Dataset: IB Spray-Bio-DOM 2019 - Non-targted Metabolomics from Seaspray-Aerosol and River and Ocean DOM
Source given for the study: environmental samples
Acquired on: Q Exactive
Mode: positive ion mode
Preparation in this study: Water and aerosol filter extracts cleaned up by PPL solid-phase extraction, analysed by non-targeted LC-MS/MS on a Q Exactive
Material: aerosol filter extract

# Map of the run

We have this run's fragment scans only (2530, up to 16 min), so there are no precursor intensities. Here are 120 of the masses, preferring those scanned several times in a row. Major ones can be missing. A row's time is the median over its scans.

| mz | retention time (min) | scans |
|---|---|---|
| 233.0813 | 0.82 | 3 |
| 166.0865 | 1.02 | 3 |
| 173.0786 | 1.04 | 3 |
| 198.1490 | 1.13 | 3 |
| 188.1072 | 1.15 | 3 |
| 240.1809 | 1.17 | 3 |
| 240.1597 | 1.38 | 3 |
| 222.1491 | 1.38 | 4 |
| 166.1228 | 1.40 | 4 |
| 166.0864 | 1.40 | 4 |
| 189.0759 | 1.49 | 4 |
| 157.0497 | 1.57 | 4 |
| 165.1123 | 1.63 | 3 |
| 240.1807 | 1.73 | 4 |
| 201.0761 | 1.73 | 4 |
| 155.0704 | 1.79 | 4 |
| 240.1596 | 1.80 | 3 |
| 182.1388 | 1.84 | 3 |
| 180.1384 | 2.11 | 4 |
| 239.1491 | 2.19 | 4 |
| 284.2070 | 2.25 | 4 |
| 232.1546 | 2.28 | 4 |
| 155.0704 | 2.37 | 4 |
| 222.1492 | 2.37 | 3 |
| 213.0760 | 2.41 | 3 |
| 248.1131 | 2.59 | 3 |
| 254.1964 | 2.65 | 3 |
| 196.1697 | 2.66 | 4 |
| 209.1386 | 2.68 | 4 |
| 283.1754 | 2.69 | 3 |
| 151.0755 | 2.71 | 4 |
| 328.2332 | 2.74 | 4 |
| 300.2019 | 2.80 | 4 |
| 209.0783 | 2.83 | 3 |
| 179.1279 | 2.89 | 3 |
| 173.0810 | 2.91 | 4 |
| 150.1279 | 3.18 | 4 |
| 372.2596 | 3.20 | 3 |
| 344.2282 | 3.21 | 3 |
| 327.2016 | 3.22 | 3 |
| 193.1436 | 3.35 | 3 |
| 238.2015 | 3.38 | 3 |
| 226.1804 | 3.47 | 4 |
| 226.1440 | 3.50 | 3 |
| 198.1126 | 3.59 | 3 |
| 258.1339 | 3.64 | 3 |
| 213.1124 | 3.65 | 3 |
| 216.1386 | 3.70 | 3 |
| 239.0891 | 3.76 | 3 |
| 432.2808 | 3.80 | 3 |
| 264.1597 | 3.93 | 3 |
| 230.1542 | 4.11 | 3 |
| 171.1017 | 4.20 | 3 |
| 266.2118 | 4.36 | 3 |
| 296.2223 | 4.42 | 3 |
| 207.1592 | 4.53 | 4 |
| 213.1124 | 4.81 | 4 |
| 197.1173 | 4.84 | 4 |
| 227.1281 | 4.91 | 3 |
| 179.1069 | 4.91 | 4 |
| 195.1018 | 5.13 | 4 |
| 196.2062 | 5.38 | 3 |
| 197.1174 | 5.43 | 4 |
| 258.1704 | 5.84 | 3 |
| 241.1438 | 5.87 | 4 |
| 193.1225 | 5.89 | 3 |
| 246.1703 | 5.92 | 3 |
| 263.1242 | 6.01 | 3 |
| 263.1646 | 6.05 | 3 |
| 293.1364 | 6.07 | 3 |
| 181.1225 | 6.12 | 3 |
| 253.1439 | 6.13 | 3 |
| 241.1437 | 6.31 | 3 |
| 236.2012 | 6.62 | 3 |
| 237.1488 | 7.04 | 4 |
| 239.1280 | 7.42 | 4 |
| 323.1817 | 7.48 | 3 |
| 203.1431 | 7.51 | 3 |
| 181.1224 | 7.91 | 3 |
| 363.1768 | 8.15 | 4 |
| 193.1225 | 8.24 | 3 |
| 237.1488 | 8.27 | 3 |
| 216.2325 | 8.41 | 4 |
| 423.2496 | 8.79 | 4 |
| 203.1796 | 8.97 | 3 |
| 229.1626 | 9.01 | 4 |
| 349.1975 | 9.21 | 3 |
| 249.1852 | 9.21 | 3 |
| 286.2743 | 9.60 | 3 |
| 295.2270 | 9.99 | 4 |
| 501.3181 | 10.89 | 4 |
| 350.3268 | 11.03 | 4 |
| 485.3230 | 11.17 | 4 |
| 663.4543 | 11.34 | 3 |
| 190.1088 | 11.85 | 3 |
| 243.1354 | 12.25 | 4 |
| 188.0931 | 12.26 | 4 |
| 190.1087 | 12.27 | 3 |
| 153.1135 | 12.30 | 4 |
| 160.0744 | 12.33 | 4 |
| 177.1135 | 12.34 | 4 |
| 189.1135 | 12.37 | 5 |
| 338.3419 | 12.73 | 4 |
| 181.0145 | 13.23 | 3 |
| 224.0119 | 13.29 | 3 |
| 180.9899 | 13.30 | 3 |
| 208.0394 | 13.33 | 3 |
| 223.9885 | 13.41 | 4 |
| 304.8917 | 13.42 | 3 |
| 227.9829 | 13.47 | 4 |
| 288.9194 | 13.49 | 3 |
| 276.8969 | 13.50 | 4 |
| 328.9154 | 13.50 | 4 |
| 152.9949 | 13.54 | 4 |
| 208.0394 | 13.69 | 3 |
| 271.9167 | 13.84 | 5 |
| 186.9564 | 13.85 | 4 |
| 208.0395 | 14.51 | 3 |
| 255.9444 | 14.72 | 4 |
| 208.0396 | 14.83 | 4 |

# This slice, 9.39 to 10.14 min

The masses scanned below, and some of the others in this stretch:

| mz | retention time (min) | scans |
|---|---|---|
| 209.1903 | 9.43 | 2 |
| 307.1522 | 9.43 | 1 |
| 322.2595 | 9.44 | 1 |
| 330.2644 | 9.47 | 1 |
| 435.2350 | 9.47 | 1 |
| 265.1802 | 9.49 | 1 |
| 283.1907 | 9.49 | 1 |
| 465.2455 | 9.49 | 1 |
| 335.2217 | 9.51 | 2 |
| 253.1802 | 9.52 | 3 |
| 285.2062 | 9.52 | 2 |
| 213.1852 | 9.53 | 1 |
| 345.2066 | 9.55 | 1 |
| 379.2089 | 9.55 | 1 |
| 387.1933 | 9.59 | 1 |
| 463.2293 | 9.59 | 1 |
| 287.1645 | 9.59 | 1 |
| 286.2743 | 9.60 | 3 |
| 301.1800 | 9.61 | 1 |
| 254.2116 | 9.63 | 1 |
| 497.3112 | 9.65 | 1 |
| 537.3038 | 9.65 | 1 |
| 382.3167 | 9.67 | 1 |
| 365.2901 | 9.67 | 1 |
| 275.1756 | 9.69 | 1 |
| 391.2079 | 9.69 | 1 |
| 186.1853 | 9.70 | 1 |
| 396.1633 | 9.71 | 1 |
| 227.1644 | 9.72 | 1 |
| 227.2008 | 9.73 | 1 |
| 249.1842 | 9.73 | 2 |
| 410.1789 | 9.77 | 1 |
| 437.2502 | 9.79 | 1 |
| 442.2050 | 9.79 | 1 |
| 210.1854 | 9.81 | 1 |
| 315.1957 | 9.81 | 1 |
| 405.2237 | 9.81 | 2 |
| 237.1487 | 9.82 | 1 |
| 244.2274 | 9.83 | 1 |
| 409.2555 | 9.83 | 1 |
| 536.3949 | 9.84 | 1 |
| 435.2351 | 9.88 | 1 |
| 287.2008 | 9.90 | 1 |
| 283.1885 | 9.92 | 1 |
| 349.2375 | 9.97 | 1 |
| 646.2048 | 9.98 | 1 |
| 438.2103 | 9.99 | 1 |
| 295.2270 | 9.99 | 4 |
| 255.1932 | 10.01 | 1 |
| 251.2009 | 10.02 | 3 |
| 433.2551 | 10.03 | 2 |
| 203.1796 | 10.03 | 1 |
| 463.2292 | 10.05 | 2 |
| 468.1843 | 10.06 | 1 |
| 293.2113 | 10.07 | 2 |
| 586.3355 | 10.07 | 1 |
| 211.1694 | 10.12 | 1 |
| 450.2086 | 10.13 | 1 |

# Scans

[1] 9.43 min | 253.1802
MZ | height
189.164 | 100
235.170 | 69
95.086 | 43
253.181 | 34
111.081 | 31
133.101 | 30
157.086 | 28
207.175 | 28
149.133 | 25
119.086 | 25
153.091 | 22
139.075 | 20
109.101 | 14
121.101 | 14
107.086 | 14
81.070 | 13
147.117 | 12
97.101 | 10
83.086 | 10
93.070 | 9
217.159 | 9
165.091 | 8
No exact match. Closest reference: Valerenic acid, CC(=CC1CCC(C)C2CCC(C)=C12)C(=O)O ([M+H]+ 235.1693), shifted by +18.0106 (+H2O). 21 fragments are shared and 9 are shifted. Ion formula C15H25O3+. Reads as water added: a hydrated form, or a less dehydrated ion of the same compound. The formula is firmer than the structure.
Annotated peaks:
- 81.070 C6H9+
- 83.086 C6H11+
- 93.070 C7H9+
- 95.086 C7H11+
- 97.101 C7H13+
- 107.086 C8H11+
- 109.101 C8H13+
- 111.081 C7H11O+
- 119.086 C9H11+
- 139.075 C8H11O2+
- 147.117 C11H15+
- 149.133 C11H17+
- 153.091 C9H13O2+
- 157.086 C8H13O3+
- 165.091 C10H13O2+
- 189.164 C14H21+
- 207.175 C14H23O+
- 217.159 C15H21O+
- 235.170 C15H23O2+
- 253.181 C15H25O3+ precursor

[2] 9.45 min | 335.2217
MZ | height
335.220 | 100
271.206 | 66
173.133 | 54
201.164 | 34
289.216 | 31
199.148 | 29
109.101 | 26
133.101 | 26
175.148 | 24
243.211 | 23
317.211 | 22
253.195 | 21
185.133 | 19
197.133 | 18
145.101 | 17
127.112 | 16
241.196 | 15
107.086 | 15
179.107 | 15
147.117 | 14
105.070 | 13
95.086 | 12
Likely formula C20H30O4 ([M+H]+, ion C20H31O4+).
Annotated peaks:
- 95.086 C7H11+
- 105.070 C8H9+
- 107.086 C8H11+
- 109.101 C8H13+
- 127.112 C8H15O+
- 145.101 C11H13+
- 147.117 C11H15+
- 173.133 C13H17+
- 175.148 C13H19+
- 179.107 C11H15O2+
- 185.133 C14H17+
- 199.148 C15H19+
- 201.164 C15H21+
- 241.196 C18H25+
- 243.211 C18H27+
- 253.195 C19H25+
- 271.206 C19H27O+
- 289.216 C19H29O2+
- 317.211 C20H29O3+
- 335.220 C20H31O4+ precursor

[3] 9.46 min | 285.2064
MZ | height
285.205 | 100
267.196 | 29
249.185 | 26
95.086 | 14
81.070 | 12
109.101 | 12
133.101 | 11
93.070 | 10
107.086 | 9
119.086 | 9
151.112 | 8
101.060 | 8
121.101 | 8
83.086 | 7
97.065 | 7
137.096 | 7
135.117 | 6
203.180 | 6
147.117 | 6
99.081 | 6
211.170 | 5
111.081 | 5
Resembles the [M+H-H2O]+ spectrum of FA 18:2;O3 (m/z 311.2217); the precursor differs by -C2H2. 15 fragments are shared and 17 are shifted. Ion formula C16H29O4+. The formula is firmer than the structure.
Annotated peaks:
- 81.070 C6H9+
- 83.086 C6H11+
- 93.070 C7H9+
- 95.086 C7H11+
- 97.065 C6H9O+
- 99.081 C6H11O+
- 107.086 C8H11+
- 109.101 C8H13+
- 111.081 C7H11O+
- 119.086 C9H11+
- 135.117 C10H15+
- 137.096 C9H13O+
- 147.117 C11H15+
- 151.112 C10H15O+
- 203.180 C15H23+
- 249.185 C16H25O2+
- 267.196 C16H27O3+
- 285.205 C16H29O4+ precursor

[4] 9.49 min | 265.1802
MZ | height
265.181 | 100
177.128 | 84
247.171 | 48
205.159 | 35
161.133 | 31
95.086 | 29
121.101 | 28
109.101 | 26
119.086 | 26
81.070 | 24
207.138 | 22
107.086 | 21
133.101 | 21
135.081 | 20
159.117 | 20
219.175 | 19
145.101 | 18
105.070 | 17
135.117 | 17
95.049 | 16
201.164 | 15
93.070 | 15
Ion formula C16H25O3+; adduct and structure open.
Annotated peaks:
- 81.070 C6H9+
- 93.070 C7H9+
- 95.049 C6H7O+
- 95.086 C7H11+
- 105.070 C8H9+
- 107.086 C8H11+
- 109.101 C8H13+
- 119.086 C9H11+
- 135.081 C9H11O+
- 135.117 C10H15+
- 145.101 C11H13+
- 159.117 C12H15+
- 161.133 C12H17+
- 177.128 C12H17O+
- 201.164 C15H21+
- 205.159 C14H21O+
- 207.138 C13H19O2+
- 219.175 C15H23O+
- 265.181 C16H25O3+ precursor

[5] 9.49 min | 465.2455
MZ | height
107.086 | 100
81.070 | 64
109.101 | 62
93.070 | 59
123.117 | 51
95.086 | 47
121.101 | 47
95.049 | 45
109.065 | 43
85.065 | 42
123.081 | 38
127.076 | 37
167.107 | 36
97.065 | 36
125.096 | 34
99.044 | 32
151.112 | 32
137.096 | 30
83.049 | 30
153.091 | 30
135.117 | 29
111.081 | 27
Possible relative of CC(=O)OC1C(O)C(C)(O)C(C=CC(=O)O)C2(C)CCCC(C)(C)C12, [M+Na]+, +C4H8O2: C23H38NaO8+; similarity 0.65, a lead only. Formula candidates: C20H37N2O10+ 0.16; C21H41N2O5S2+ 0.14. Fragments with one fitting formula: 167.107 C10H15O2+, 153.091 C9H13O2+, 151.112 C10H15O+, 137.096 C9H13O+, 135.117 C10H15+, 127.076 C7H11O2+, 125.096 C8H13O+, 123.117 C9H15+, 111.081 C7H11O+, 109.101 C8H13+, 109.065 C7H9O+, 107.086 C8H11+, 99.044 C5H7O2+, 97.065 C6H9O+, 95.086 C7H11+, 95.049 C6H7O+, 93.070 C7H9+, 85.065 C5H9O+, 83.049 C5H7O+, 81.070 C6H9+.

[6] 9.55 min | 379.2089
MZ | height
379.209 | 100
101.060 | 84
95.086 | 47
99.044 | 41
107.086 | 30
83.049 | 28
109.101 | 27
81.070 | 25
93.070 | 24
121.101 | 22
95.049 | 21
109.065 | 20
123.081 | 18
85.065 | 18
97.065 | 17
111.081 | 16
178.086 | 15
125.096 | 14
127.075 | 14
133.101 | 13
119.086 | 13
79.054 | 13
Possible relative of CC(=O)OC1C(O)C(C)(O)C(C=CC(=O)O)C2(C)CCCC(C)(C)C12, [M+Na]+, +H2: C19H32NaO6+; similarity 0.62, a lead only. Formula candidates: C17H35N2O3S2+ 0.15. Fragments with one fitting formula: 127.075 C7H11O2+, 125.096 C8H13O+, 119.086 C9H11+, 111.081 C7H11O+, 109.101 C8H13+, 109.065 C7H9O+, 107.086 C8H11+, 101.060 C5H9O2+, 99.044 C5H7O2+, 97.065 C6H9O+, 95.086 C7H11+, 95.049 C6H7O+, 93.070 C7H9+, 85.065 C5H9O+, 83.049 C5H7O+, 81.070 C6H9+, 79.054 C6H7+.

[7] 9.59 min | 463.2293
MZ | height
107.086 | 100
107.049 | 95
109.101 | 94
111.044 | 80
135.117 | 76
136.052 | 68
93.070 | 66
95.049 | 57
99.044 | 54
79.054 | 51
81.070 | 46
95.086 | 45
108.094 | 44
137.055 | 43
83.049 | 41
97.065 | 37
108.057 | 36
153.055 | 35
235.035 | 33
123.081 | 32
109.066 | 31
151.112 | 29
Formula candidates: C20H35N2O10+ 0.49. Fragments with one fitting formula: 153.055 C8H9O3+, 151.112 C10H15O+, 135.117 C10H15+, 111.044 C6H7O2+, 109.101 C8H13+, 107.086 C8H11+, 107.049 C7H7O+, 99.044 C5H7O2+, 97.065 C6H9O+, 95.086 C7H11+, 95.049 C6H7O+, 93.070 C7H9+, 83.049 C5H7O+, 81.070 C6H9+, 79.054 C6H7+.

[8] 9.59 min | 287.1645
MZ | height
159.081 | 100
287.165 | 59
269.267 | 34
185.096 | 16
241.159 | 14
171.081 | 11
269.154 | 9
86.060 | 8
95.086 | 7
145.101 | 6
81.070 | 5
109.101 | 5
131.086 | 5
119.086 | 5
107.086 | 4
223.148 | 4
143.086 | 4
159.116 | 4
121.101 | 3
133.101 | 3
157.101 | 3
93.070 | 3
Likely formula C18H22O3 ([M+H]+, ion C18H23O3+).
Annotated peaks:
- 81.070 C6H9+
- 95.086 C7H11+
- 107.086 C8H11+
- 109.101 C8H13+
- 119.086 C9H11+
- 131.086 C10H11+
- 145.101 C11H13+
- 159.081 C11H11O+
- 171.081 C12H11O+
- 185.096 C13H13O+
- 241.159 C17H21O+
- 269.154 C18H21O2+
- 287.165 C18H23O3+ precursor
Structure candidates for C18H22O3 [M+H]+, most likely first:
- Cc1ccc2c(c1)C(=O)CC1C(C)(C(=O)O)CCCC21C: 10%
- CC(=O)c1ccc2c(c1)C1(C)CCCC2(C)C1CC(=O)O: 5%
- other: 85%

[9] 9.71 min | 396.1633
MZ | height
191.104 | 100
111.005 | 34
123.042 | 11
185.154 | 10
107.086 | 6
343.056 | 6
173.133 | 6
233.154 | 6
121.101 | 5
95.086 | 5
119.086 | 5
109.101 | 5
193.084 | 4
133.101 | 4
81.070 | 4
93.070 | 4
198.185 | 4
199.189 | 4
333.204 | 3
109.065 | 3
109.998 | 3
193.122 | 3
Formula candidates: C17H27NNaO8+ 0.21. Fragments with one fitting formula: 173.133 C13H17+, 119.086 C9H11+, 107.086 C8H11+, 95.086 C7H11+.

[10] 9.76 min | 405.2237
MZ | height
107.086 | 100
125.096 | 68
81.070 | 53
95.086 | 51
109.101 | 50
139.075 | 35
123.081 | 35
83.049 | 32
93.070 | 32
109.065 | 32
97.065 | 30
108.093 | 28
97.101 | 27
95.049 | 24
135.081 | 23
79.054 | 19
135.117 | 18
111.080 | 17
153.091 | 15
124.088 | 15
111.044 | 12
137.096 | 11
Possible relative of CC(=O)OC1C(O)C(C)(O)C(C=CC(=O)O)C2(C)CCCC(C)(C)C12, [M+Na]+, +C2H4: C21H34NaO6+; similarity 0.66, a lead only. Fragments with one fitting formula: 153.091 C9H13O2+, 139.075 C8H11O2+, 137.096 C9H13O+, 135.117 C10H15+, 135.081 C9H11O+, 125.096 C8H13O+, 111.080 C7H11O+, 111.044 C6H7O2+, 109.101 C8H13+, 109.065 C7H9O+, 107.086 C8H11+, 97.101 C7H13+, 97.065 C6H9O+, 95.086 C7H11+, 95.049 C6H7O+, 93.070 C7H9+, 83.049 C5H7O+, 81.070 C6H9+, 79.054 C6H7+.

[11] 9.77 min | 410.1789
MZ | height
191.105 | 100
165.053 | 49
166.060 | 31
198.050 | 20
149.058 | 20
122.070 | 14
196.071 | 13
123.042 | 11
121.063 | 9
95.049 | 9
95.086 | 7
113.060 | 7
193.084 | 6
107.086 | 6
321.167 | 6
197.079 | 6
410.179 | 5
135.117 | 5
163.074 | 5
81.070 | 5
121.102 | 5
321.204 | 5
Best ion formula, uncertain: C18H29NNaO8+. Another ion of the same compound would help confirm this.
Annotated peaks:
- 81.070 C6H9+
- 95.049 C6H7O+
- 95.086 C7H11+
- 107.086 C8H11+
- 113.060 C6H9O2+
- 121.063 C6H10NaO+
- 123.042 C5H8NaO2+
- 135.117 C10H15+
- 149.058 C7H10NaO2+
- 163.074 C8H12NaO2+
- 165.053 C7H10NaO3+
- 191.105 C10H16NaO2+
- 193.084 C9H14NaO3+
- 197.079 C8H14NaO4+
- 321.167 C16H26NaO5+
- 410.179 C18H29NNaO8+ precursor

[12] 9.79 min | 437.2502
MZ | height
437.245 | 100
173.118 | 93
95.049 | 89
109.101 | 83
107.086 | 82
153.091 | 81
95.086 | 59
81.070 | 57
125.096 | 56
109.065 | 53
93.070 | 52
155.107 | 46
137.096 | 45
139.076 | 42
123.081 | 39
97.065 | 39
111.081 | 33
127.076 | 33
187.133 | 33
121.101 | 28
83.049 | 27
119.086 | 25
Formula candidates: C19H37N2O9+ 0.33. Fragments with one fitting formula: 173.118 C9H17O3+, 155.107 C9H15O2+, 153.091 C9H13O2+, 139.076 C8H11O2+, 137.096 C9H13O+, 127.076 C7H11O2+, 125.096 C8H13O+, 119.086 C9H11+, 111.081 C7H11O+, 109.101 C8H13+, 109.065 C7H9O+, 107.086 C8H11+, 97.065 C6H9O+, 95.086 C7H11+, 95.049 C6H7O+, 93.070 C7H9+, 83.049 C5H7O+, 81.070 C6H9+.

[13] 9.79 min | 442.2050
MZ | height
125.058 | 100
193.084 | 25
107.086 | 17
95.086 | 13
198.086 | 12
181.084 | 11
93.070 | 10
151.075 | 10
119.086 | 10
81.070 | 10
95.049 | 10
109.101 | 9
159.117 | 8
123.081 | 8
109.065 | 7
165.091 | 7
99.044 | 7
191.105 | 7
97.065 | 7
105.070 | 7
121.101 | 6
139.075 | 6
Best ion formula, uncertain: C19H33NNaO9+. Another ion of the same compound would help confirm this.
Annotated peaks:
- 81.070 C6H9+
- 93.070 C7H9+
- 95.049 C6H7O+
- 95.086 C7H11+
- 97.065 C6H9O+
- 99.044 C5H7O2+
- 105.070 C8H9+
- 107.086 C8H11+
- 109.065 C7H9O+
- 109.101 C8H13+
- 119.086 C9H11+
- 125.058 C5H10NaO2+
- 139.075 C8H11O2+
- 151.075 C9H11O2+
- 159.117 C12H15+
- 165.091 C10H13O2+
- 181.084 C8H14NaO3+
- 191.105 C10H16NaO2+
- 193.084 C9H14NaO3+

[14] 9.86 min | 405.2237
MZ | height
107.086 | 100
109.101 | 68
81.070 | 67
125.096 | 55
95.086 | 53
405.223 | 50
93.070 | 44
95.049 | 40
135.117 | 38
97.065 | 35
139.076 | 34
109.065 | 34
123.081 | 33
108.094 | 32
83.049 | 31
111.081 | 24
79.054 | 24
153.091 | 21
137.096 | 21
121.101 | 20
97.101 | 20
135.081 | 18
Best ion formula, uncertain: C21H34NaO6+. Another ion of the same compound would help confirm this.
Annotated peaks:
- 79.054 C6H7+
- 81.070 C6H9+
- 83.049 C5H7O+
- 93.070 C7H9+
- 95.049 C6H7O+
- 95.086 C7H11+
- 97.065 C6H9O+
- 97.101 C7H13+
- 107.086 C8H11+
- 109.065 C7H9O+
- 109.101 C8H13+
- 111.081 C7H11O+
- 125.096 C8H13O+
- 135.081 C9H11O+
- 135.117 C10H15+
- 137.096 C9H13O+
- 139.076 C8H11O2+
- 153.091 C9H13O2+
- 405.223 C21H34NaO6+ precursor

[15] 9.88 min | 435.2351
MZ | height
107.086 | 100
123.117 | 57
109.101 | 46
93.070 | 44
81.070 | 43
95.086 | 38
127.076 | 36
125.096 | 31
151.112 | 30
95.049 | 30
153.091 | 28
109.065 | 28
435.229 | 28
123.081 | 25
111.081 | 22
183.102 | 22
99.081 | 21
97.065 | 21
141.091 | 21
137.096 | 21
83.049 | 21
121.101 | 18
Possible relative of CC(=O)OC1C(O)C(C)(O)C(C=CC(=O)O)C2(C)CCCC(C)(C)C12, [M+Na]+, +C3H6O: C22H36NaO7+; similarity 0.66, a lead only. Formula candidates: C20H39N2O4S2+ 0.18; C19H35N2O9+ 0.09. Fragments with one fitting formula: 153.091 C9H13O2+, 151.112 C10H15O+, 141.091 C8H13O2+, 137.096 C9H13O+, 127.076 C7H11O2+, 125.096 C8H13O+, 123.117 C9H15+, 111.081 C7H11O+, 109.101 C8H13+, 109.065 C7H9O+, 107.086 C8H11+, 99.081 C6H11O+, 97.065 C6H9O+, 95.086 C7H11+, 95.049 C6H7O+, 93.070 C7H9+, 83.049 C5H7O+, 81.070 C6H9+.

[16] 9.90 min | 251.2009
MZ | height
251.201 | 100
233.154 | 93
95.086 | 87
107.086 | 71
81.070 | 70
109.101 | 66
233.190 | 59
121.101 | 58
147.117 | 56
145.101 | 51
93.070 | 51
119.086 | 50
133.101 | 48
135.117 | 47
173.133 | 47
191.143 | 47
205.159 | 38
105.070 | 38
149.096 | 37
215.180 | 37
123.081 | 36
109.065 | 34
Ion formula C16H27O2+; adduct and structure open.
Annotated peaks:
- 81.070 C6H9+
- 93.070 C7H9+
- 95.086 C7H11+
- 105.070 C8H9+
- 107.086 C8H11+
- 109.065 C7H9O+
- 109.101 C8H13+
- 119.086 C9H11+
- 135.117 C10H15+
- 147.117 C11H15+
- 149.096 C10H13O+
- 173.133 C13H17+
- 191.143 C13H19O+
- 205.159 C14H21O+
- 215.180 C16H23+
- 233.190 C16H25O+
- 251.201 C16H27O2+ precursor

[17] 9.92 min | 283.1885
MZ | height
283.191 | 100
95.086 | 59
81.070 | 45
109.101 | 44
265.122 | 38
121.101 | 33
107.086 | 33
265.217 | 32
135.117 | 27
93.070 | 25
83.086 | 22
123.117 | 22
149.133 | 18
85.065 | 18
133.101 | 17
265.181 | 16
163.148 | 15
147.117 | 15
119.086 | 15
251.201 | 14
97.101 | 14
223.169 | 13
Formula candidates: C14H28NaO4+ 0.17. Fragments with one fitting formula: 135.117 C10H15+, 97.101 C7H13+, 95.086 C7H11+, 85.065 C5H9O+, 83.086 C6H11+, 81.070 C6H9+.

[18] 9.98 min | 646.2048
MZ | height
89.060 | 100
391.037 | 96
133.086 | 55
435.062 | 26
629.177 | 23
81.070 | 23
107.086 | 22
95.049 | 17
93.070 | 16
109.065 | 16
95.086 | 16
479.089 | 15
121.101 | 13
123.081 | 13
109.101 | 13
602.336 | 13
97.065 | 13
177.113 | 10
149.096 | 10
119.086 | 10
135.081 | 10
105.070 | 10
Neutral losses: NH3 to 629.177. Fragments with one fitting formula: 149.096 C10H13O+, 135.081 C9H11O+, 119.086 C9H11+, 109.101 C8H13+, 109.065 C7H9O+, 107.086 C8H11+, 105.070 C8H9+, 97.065 C6H9O+, 95.086 C7H11+, 95.049 C6H7O+, 93.070 C7H9+, 89.060 C4H9O2+, 81.070 C6H9+. Commonly read as 89.060 (polyethylene glycol unit), though other structures fit.

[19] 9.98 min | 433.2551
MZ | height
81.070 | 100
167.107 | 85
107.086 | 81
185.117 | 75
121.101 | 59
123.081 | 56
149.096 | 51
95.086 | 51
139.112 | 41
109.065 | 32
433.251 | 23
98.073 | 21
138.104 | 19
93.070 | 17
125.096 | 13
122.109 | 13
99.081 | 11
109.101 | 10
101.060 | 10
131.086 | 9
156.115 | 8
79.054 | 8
Fragments with one fitting formula: 167.107 C10H15O2+, 149.096 C10H13O+, 139.112 C9H15O+, 131.086 C10H11+, 125.096 C8H13O+, 109.101 C8H13+, 109.065 C7H9O+, 107.086 C8H11+, 101.060 C5H9O2+, 99.081 C6H11O+, 95.086 C7H11+, 93.070 C7H9+, 81.070 C6H9+, 79.054 C6H7+.

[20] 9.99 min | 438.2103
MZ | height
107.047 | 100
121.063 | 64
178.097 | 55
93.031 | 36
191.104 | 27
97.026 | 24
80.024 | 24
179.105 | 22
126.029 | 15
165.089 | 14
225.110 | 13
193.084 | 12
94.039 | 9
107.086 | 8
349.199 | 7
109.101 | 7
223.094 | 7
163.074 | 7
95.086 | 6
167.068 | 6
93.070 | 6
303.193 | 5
Best ion formula, uncertain: C20H33NNaO8+. Another ion of the same compound would help confirm this.
Annotated peaks:
- 93.031 C4H6NaO+
- 93.070 C7H9+
- 95.086 C7H11+
- 97.026 C3H6NaO2+
- 107.047 C5H8NaO+
- 107.086 C8H11+
- 109.101 C8H13+
- 121.063 C6H10NaO+
- 163.074 C8H12NaO2+
- 165.089 C8H14NaO2+
- 167.068 C7H12NaO3+
- 179.105 C9H16NaO2+
- 191.104 C10H16NaO2+
- 193.084 C9H14NaO3+
- 223.094 C10H16NaO4+
- 225.110 C10H18NaO4+
- 303.193 C17H28NaO3+
- 349.199 C18H30NaO5+

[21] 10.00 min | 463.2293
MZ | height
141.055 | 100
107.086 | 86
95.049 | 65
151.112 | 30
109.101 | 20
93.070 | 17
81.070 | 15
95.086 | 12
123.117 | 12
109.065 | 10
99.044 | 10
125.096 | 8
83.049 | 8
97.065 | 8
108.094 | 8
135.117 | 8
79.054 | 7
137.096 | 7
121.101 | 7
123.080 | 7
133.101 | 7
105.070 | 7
Fragments with one fitting formula: 151.112 C10H15O+, 141.055 C7H9O3+, 137.096 C9H13O+, 135.117 C10H15+, 125.096 C8H13O+, 123.117 C9H15+, 109.101 C8H13+, 109.065 C7H9O+, 107.086 C8H11+, 105.070 C8H9+, 99.044 C5H7O2+, 97.065 C6H9O+, 95.086 C7H11+, 95.049 C6H7O+, 93.070 C7H9+, 83.049 C5H7O+, 81.070 C6H9+, 79.054 C6H7+.

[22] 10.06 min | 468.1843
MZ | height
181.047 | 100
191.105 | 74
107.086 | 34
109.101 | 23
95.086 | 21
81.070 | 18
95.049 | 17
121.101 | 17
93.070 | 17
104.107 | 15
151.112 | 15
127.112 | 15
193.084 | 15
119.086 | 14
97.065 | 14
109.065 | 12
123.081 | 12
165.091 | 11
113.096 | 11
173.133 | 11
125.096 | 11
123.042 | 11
Formula candidates: C20H31NNaO10+ 0.35. Fragments with one fitting formula: 173.133 C13H17+, 151.112 C10H15O+, 127.112 C8H15O+, 125.096 C8H13O+, 119.086 C9H11+, 113.096 C7H13O+, 109.101 C8H13+, 109.065 C7H9O+, 107.086 C8H11+, 104.107 C5H14NO+, 97.065 C6H9O+, 95.086 C7H11+, 95.049 C6H7O+, 93.070 C7H9+, 81.070 C6H9+. Commonly read as 104.107 (choline), though other structures fit.

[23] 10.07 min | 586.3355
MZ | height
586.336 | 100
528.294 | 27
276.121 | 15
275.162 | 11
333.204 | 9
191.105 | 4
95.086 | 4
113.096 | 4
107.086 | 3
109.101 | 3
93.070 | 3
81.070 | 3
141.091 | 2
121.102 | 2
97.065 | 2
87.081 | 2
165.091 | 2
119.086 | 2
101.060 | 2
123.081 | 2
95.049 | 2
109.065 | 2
Best ion formula, uncertain: C31H49NNaO8+.
Annotated peaks:
- 81.070 C6H9+
- 87.081 C5H11O+
- 93.070 C7H9+
- 95.049 C6H7O+
- 95.086 C7H11+
- 97.065 C6H9O+
- 101.060 C5H9O2+
- 107.086 C8H11+
- 109.065 C7H9O+
- 109.101 C8H13+
- 113.096 C7H13O+
- 119.086 C9H11+
- 141.091 C8H13O2+
- 165.091 C10H13O2+
- 191.105 C10H16NaO2+
- 275.162 C15H24NaO3+
- 276.121 C13H19NNaO4+
- 333.204 C18H30NaO4+
- 528.294 C28H43NNaO7+
- 586.336 C31H49NNaO8+ precursor

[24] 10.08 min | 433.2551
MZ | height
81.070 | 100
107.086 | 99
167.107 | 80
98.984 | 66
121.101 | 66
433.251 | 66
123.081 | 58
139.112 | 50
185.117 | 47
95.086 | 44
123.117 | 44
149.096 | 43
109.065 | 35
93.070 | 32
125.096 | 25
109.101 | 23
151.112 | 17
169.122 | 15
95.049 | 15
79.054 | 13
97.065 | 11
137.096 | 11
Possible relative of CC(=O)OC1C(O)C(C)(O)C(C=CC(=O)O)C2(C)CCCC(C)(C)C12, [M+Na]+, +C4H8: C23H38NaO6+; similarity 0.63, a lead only. Fragments with one fitting formula: 169.122 C10H17O2+, 167.107 C10H15O2+, 151.112 C10H15O+, 149.096 C10H13O+, 139.112 C9H15O+, 137.096 C9H13O+, 125.096 C8H13O+, 123.117 C9H15+, 109.101 C8H13+, 109.065 C7H9O+, 107.086 C8H11+, 97.065 C6H9O+, 95.086 C7H11+, 95.049 C6H7O+, 93.070 C7H9+, 81.070 C6H9+, 79.054 C6H7+.

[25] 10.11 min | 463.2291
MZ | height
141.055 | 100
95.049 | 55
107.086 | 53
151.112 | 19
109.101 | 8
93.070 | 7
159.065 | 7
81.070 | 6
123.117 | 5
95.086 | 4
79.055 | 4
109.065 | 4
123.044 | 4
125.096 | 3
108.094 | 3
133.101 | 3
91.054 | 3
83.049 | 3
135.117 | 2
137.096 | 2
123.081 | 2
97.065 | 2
Fragments with one fitting formula: 159.065 C7H11O4+, 151.112 C10H15O+, 141.055 C7H9O3+, 109.101 C8H13+, 107.086 C8H11+, 95.049 C6H7O+, 93.070 C7H9+, 81.070 C6H9+.

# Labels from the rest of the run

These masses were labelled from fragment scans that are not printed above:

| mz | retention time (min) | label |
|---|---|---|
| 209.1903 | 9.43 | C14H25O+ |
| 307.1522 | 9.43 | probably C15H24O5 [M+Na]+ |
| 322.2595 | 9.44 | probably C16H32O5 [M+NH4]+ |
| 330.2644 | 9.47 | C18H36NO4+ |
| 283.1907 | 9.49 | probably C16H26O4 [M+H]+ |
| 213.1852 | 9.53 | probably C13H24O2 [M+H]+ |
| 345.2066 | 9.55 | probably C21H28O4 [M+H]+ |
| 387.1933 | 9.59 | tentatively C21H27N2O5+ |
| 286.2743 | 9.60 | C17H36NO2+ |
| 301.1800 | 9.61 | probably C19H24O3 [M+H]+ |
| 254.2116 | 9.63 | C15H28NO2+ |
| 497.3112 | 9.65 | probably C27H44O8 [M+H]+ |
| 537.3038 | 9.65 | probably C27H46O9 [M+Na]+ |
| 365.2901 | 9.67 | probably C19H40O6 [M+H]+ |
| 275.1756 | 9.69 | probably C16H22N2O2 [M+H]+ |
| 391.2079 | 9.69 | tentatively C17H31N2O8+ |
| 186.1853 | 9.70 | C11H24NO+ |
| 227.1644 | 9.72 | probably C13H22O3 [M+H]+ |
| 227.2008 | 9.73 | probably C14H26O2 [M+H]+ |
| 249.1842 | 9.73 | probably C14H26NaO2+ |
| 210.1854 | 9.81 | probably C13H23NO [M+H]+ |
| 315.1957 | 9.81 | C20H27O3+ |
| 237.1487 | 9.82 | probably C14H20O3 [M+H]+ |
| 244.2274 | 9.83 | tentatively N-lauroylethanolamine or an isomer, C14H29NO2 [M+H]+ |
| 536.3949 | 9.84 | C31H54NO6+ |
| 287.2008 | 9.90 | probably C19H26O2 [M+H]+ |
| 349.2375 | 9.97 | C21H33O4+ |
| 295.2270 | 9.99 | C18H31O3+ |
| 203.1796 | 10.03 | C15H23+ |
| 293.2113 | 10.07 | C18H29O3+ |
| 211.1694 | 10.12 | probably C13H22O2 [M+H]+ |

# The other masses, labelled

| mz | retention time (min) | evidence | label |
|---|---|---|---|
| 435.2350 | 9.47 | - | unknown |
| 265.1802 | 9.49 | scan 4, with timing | probably [M+H-H2O]+ of the molecule that gives 283.1907 (C16H26O4) |
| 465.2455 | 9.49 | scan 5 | unknown |
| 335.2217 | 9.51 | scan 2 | probably C20H30O4 [M+H]+ |
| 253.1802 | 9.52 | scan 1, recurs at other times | C15H25O3+ (perhaps background, or a peak's tail) |
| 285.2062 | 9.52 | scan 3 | C16H29O4+ |
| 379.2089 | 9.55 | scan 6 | unknown |
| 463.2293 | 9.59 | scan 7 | unknown |
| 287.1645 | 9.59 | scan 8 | probably C18H22O3 [M+H]+ |
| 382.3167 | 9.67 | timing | probably [M+NH4]+ of the molecule that gives 365.2901 (C19H40O6) |
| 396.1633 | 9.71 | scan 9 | unknown |
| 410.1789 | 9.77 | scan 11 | tentatively C18H29NNaO8+ |
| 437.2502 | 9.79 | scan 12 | unknown |
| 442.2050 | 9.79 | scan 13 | tentatively C19H33NNaO9+ |
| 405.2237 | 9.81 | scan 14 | tentatively C21H34NaO6+ |
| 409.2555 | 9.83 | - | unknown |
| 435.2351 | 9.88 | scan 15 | unknown |
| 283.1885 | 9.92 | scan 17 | unknown |
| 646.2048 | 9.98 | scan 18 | unknown |
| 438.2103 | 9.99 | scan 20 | tentatively C20H33NNaO8+ |
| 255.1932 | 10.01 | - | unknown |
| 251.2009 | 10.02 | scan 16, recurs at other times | C16H27O2+ (perhaps background, or a peak's tail) |
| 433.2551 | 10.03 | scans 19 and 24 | unknown |
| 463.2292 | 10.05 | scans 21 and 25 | unknown |
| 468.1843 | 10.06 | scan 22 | unknown |
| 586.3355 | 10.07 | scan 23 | tentatively C31H49NNaO8+ |
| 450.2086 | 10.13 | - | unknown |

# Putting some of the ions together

- At 9.49 min, 2 masses probably come from one molecule, C16H26O4: 283.1907 [M+H]+ and 265.1802 [M+H-H2O]+.
- At 9.67 min, 2 masses probably come from one molecule, C19H40O6: 365.2901 [M+H]+ and 382.3167 [M+NH4]+.